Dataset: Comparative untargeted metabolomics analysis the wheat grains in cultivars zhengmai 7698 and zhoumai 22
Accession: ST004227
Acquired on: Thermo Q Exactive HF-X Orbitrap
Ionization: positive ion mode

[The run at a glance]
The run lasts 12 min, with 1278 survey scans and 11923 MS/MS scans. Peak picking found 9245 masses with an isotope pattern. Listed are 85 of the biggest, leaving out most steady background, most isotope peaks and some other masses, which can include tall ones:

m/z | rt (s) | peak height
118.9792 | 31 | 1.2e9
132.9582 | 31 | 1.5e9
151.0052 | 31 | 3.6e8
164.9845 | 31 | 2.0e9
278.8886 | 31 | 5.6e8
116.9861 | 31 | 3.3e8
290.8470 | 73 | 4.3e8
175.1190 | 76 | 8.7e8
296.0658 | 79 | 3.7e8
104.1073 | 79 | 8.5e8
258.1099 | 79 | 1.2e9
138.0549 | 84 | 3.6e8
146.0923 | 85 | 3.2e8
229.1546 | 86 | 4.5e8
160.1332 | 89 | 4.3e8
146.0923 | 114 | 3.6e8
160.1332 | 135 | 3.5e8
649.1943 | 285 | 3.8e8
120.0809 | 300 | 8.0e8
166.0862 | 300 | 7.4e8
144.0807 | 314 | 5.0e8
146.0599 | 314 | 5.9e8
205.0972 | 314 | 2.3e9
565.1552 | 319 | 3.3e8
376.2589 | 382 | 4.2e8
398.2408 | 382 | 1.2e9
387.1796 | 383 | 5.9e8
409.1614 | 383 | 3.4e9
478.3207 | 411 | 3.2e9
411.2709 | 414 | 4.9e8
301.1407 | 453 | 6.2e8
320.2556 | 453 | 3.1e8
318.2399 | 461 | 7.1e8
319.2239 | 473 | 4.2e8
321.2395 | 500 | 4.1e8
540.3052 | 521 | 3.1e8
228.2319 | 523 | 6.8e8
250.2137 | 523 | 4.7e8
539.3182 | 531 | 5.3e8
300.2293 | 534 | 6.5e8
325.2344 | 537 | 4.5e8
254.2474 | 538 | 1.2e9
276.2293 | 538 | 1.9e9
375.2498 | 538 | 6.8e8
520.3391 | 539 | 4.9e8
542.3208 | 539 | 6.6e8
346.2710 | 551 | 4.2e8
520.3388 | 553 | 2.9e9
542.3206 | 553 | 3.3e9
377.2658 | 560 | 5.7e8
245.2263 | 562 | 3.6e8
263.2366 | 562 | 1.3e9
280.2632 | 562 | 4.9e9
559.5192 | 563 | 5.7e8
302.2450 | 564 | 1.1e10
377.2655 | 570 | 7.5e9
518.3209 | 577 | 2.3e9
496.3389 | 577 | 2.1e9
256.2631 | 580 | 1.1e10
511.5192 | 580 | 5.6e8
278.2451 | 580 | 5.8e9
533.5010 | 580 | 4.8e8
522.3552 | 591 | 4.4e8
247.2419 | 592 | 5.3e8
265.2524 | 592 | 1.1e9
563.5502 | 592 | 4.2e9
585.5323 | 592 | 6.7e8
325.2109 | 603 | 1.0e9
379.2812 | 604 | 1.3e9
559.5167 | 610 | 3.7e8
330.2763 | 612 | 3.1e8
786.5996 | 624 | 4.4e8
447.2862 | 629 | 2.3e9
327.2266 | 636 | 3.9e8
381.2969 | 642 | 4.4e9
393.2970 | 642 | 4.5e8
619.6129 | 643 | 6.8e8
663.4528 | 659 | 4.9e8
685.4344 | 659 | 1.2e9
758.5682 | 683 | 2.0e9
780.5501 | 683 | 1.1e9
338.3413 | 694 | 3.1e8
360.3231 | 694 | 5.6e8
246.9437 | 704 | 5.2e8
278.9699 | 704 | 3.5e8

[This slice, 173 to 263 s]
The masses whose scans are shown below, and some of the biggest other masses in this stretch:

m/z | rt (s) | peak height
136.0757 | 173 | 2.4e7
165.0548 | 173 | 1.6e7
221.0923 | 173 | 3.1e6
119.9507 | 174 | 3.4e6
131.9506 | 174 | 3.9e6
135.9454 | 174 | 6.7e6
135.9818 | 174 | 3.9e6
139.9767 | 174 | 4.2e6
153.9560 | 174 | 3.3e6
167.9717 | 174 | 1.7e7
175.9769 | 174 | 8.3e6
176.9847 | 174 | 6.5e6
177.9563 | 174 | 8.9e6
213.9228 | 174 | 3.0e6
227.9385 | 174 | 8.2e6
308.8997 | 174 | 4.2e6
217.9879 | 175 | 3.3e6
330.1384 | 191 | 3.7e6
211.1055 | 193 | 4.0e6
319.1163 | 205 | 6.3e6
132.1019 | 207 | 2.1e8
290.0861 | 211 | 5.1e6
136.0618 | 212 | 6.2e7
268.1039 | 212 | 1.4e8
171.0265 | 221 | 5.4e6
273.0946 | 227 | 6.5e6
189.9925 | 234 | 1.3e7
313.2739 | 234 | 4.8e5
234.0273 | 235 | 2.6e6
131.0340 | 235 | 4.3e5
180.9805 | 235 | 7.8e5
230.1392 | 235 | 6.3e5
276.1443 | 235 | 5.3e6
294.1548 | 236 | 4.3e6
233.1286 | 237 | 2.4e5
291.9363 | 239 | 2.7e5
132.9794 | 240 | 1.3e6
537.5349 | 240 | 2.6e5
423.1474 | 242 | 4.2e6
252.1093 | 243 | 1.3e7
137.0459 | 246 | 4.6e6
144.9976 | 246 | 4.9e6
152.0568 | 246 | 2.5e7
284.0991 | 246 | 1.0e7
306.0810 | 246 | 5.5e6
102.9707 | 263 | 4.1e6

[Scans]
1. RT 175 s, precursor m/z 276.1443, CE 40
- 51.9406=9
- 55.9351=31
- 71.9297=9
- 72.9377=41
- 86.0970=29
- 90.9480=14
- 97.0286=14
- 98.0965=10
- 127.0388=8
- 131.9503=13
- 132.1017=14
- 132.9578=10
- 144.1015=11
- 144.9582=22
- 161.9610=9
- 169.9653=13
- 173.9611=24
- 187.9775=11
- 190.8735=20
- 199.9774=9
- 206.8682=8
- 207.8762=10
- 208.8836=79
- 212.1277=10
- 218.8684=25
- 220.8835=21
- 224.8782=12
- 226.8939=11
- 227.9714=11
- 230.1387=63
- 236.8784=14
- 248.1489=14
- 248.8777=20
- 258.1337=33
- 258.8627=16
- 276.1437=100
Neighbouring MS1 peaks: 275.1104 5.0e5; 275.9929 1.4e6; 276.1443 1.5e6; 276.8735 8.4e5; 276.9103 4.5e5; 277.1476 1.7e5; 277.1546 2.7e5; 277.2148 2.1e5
Likely calcium adduct ion: CaC7H25N4O3Na+. Confidence 0.53. The spectrum may be mixed.

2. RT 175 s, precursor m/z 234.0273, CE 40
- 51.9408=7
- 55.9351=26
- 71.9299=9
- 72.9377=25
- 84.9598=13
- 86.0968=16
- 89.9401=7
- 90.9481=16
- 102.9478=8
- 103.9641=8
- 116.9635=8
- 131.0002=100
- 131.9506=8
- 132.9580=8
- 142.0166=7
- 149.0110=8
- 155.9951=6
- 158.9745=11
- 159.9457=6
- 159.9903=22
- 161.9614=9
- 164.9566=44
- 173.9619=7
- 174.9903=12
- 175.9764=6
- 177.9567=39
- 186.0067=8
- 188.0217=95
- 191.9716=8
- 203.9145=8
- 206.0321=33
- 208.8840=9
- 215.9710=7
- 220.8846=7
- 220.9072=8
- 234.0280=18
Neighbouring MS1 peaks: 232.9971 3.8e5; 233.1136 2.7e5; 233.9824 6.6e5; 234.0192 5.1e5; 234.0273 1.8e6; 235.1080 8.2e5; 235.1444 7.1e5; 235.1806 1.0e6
Likely inorganic or metal-containing ion. This scan alone may not settle the call. Confidence 0.78.

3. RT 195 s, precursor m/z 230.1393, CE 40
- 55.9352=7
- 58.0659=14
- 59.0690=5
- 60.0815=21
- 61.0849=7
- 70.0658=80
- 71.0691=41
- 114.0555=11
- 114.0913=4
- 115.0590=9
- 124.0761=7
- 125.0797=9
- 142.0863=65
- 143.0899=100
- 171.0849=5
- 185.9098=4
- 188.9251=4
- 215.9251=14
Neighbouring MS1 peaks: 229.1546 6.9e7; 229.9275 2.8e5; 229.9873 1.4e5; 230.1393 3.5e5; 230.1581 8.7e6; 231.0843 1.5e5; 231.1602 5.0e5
Composition C11H20NO4+; not identified further. Possibly formed in the source. Confidence 0.91. The spectrum may be mixed.
Fragment ions: 142.0863 = C7H12NO2+ loss of C4H8O2; 124.0761 = C7H10NO+; 114.0555 = C5H8NO2+; 70.0658 = C4H8N+; 60.0815 = C3H10N+; 58.0659 = C3H8N+

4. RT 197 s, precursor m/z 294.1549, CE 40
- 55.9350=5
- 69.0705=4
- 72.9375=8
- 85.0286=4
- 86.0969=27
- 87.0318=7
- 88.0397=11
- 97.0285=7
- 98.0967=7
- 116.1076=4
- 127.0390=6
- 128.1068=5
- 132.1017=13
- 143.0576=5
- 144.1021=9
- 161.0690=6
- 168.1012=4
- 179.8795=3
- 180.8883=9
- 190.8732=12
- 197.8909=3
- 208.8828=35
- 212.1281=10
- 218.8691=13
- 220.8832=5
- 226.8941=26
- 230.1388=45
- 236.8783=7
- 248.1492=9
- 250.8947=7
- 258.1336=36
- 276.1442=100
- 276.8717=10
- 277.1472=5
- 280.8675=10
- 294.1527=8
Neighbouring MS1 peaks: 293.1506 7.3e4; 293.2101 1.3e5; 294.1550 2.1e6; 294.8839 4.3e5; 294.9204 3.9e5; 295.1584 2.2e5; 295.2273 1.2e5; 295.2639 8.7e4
Composition C12H24NO7+; not identified further. Confidence 1.00.
Fragment ions: 294.1527 = C12H24NO7+ precursor; 276.1442 = C12H22NO6+ loss of H2O; 258.1336 = C12H20NO5+ loss of 2 H2O; 248.1492 = C11H22NO5+ loss of CH2O2; 230.1388 = C11H20NO4+ loss of CH2O2 + H2O; 212.1281 = C11H18NO3+; 144.1021 = C7H14NO2+; 132.1017 = C6H14NO2+; 128.1068 = C7H14NO+; 127.0390 = C6H7O3+; 116.1076 = C6H14NO+; 98.0967 = C6H12N+; 97.0285 = C5H5O2+; 88.0397 = C3H6NO2+; 86.0969 = C5H12N+; 85.0286 = C4H5O2+

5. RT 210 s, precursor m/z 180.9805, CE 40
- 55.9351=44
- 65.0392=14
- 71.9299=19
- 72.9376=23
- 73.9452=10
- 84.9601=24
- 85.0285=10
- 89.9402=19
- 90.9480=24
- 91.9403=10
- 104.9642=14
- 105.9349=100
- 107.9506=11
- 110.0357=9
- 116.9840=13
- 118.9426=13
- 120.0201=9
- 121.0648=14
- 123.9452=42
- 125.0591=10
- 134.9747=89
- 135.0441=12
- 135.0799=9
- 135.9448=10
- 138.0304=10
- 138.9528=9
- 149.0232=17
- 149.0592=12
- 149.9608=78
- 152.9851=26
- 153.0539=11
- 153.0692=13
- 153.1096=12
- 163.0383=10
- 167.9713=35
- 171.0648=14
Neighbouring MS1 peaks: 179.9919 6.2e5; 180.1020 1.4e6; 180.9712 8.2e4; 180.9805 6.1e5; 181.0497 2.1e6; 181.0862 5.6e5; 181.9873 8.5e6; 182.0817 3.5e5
Likely inorganic or metal-containing ion. Confidence 0.80. The spectrum may be mixed.

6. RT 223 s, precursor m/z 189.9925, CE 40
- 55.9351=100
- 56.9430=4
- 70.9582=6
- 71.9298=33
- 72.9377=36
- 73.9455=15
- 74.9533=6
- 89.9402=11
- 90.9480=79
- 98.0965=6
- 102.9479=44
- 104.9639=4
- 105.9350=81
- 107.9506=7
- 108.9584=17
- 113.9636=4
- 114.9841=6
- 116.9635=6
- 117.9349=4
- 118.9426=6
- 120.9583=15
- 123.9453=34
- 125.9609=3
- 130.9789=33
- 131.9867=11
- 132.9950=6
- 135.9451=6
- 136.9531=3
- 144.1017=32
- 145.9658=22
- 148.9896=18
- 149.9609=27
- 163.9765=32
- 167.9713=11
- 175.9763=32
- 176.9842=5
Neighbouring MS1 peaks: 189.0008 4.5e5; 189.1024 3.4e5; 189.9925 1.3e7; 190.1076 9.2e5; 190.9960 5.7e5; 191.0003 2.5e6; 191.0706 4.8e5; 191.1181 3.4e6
Likely inorganic or metal-containing ion. Confidence 0.80.

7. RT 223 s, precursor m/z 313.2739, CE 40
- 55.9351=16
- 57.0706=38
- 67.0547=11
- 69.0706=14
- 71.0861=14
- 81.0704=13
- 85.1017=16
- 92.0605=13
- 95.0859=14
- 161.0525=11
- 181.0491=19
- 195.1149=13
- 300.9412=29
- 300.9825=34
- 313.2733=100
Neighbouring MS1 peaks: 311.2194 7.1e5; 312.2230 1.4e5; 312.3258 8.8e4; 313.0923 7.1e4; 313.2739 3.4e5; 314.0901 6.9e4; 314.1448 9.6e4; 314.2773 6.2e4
Best ion formula, uncertain: C19H37O3+. This scan alone may not settle the call.

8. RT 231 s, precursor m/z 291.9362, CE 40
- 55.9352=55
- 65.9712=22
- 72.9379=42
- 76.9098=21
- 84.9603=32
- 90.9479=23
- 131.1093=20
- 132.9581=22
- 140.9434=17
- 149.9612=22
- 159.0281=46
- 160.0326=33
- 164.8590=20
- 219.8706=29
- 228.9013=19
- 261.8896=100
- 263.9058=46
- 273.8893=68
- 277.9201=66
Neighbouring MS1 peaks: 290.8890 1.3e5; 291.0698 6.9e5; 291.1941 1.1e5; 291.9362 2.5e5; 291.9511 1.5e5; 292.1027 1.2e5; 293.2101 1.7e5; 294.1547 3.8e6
Likely inorganic or metal-containing ion. Confidence 0.80. The spectrum may be mixed.

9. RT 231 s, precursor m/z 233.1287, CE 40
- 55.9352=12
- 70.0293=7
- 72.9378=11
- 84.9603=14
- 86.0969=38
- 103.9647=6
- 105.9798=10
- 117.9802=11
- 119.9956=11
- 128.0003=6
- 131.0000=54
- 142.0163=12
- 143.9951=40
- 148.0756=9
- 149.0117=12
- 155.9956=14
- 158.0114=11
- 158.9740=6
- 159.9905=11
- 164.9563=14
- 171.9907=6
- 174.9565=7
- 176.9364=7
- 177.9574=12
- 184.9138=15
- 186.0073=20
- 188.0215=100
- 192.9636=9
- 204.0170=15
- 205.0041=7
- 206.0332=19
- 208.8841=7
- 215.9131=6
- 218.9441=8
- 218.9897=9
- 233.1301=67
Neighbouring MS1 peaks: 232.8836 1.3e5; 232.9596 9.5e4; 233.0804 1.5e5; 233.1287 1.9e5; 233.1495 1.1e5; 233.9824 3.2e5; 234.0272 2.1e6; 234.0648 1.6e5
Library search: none. No formula scored well. Fragments with one fitting formula: 86.0969 C5H12N+, 70.0293 C3H4NO+. The spectrum may be mixed.

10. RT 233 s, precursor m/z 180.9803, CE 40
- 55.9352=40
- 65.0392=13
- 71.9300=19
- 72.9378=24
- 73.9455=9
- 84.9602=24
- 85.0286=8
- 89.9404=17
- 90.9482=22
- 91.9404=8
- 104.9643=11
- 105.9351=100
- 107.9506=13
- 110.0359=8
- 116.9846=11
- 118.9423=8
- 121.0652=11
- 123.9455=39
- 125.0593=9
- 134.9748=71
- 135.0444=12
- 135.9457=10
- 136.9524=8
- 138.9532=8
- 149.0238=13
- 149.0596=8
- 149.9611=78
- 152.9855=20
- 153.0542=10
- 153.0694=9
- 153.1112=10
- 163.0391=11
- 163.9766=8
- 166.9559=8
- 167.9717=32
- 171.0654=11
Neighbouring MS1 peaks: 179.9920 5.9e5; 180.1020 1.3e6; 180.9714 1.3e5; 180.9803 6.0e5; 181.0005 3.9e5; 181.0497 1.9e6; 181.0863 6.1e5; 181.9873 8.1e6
Likely inorganic or metal-containing ion. Confidence 0.80. The spectrum may be mixed.

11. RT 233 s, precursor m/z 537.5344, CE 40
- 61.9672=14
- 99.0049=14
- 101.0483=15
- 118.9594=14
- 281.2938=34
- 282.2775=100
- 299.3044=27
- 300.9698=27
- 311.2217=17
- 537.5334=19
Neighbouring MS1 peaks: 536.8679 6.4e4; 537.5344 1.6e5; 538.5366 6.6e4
Best ion formula, uncertain: C34H69N2O2+. This scan alone may not settle the call.

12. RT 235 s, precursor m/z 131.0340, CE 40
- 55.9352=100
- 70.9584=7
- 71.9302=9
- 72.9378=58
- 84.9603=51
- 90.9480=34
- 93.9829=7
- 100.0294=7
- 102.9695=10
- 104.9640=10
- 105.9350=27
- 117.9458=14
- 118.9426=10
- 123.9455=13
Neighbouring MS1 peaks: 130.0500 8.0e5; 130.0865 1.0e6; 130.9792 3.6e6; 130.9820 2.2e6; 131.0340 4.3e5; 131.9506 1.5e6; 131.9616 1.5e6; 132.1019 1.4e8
Likely inorganic or metal-containing ion. Confidence 0.80. The spectrum may be mixed.

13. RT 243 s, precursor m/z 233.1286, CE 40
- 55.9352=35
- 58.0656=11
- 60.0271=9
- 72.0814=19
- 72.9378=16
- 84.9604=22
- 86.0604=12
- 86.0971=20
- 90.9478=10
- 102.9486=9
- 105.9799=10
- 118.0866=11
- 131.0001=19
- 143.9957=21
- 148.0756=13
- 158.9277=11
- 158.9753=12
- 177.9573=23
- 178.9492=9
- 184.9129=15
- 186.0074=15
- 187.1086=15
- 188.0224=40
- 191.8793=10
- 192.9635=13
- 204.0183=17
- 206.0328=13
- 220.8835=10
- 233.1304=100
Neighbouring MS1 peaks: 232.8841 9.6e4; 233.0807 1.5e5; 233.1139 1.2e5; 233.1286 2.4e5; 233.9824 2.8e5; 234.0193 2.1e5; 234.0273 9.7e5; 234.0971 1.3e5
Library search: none. No formula scored well. Fragments with one fitting formula: 86.0971 C5H12N+, 86.0604 C4H8NO+, 72.0814 C4H10N+, 58.0656 C3H8N+. The spectrum may be mixed.

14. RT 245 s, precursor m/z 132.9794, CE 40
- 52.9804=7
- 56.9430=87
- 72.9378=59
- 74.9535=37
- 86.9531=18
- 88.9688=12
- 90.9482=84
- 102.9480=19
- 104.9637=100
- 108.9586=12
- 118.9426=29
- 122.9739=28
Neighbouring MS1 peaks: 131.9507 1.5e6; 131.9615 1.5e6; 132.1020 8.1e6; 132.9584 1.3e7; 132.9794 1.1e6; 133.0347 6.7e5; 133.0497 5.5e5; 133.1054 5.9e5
Likely inorganic or metal-containing ion. Confidence 0.80. The spectrum may be mixed.

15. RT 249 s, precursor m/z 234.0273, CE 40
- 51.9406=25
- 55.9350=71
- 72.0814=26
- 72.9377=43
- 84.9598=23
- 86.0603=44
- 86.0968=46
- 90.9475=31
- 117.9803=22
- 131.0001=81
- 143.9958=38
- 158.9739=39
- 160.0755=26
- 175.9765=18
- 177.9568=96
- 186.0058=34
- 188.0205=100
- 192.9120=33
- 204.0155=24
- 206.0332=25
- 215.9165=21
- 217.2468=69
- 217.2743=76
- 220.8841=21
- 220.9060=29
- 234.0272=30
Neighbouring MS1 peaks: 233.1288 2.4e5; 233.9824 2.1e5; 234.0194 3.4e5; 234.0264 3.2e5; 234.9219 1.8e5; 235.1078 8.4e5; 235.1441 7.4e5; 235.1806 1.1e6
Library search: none. No formula scored well. Fragments with one fitting formula: 86.0603 C4H8NO+. The spectrum may be mixed.

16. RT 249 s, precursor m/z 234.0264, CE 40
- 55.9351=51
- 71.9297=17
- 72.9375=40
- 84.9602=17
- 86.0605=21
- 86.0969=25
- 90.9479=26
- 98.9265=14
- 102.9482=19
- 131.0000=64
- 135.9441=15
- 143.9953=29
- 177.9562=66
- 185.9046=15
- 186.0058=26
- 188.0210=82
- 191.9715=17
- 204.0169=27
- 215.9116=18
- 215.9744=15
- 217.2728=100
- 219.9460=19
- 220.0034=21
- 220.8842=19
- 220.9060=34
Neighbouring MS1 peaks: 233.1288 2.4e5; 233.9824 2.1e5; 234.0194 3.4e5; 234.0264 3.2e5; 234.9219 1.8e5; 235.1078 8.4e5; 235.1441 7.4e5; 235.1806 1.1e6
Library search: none. No formula scored well. Mass differences fit CH2O2 to 188.0210. Fragments with one fitting formula: 86.0605 C4H8NO+. The spectrum may be mixed.

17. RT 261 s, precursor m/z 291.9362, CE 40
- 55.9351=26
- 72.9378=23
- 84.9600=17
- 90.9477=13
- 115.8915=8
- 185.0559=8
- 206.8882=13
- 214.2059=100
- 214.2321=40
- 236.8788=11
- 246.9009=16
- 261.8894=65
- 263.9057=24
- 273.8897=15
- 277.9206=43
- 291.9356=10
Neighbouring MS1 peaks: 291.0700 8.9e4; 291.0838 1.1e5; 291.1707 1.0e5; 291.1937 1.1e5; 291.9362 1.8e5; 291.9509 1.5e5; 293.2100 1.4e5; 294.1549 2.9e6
Likely inorganic or metal-containing ion. Confidence 0.80. The spectrum may be mixed.

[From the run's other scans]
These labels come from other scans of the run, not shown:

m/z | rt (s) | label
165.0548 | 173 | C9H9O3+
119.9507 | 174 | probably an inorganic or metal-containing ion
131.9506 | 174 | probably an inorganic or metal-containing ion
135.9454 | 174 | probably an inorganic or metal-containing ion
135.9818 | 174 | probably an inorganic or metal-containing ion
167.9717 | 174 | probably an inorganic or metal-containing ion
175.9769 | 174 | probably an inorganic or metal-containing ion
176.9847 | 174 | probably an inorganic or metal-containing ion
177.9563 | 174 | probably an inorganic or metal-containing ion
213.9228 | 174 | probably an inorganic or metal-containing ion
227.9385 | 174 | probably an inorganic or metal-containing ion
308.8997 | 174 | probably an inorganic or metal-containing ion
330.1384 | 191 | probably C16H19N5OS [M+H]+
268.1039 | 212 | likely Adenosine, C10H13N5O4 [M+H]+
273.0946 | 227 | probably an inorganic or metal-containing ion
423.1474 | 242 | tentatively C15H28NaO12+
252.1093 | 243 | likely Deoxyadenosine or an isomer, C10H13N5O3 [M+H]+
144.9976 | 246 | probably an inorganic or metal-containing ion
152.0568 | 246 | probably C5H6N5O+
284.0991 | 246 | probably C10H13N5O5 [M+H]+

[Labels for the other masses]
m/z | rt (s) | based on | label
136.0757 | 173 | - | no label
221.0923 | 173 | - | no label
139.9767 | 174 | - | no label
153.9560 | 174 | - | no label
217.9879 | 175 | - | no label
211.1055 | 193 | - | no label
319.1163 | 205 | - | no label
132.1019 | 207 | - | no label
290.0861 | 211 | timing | probably [M+Na]+ of the molecule that gives 268.1039 (likely Adenosine)
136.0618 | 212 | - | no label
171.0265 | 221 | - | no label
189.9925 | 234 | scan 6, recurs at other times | probably an inorganic or metal-containing ion (perhaps background, or a peak's tail)
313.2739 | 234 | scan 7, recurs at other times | tentatively C19H37O3+ (perhaps background, or a peak's tail)
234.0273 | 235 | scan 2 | probably an inorganic or metal-containing ion
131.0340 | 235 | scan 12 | probably an inorganic or metal-containing ion
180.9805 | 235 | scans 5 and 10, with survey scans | probably an isotope peak of 178.9850
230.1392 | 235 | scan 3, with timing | C11H20NO4+, probably an in-source fragment of the molecule that gives 294.1548 (C12H24NO7+)
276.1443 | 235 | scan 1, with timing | probably an in-source fragment of the molecule that gives 294.1548 (C12H24NO7+)
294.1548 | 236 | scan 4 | C12H24NO7+
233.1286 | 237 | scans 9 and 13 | no label
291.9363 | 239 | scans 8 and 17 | probably an inorganic or metal-containing ion
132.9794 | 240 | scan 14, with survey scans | probably an isotope peak of 130.9819
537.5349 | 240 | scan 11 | tentatively C34H69N2O2+
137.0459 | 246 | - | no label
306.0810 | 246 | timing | probably [M+Na]+ of the molecule that gives 284.0991 (C10H13N5O5)
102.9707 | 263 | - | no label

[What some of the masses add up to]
- At 212 s, 2 masses probably come from one molecule, likely Adenosine (C10H13N5O4): 268.1039 [M+H]+ and 290.0861 [M+Na]+.
- At 246 s, 2 masses probably come from one molecule, C10H13N5O5: 284.0991 [M+H]+ and 306.0810 [M+Na]+.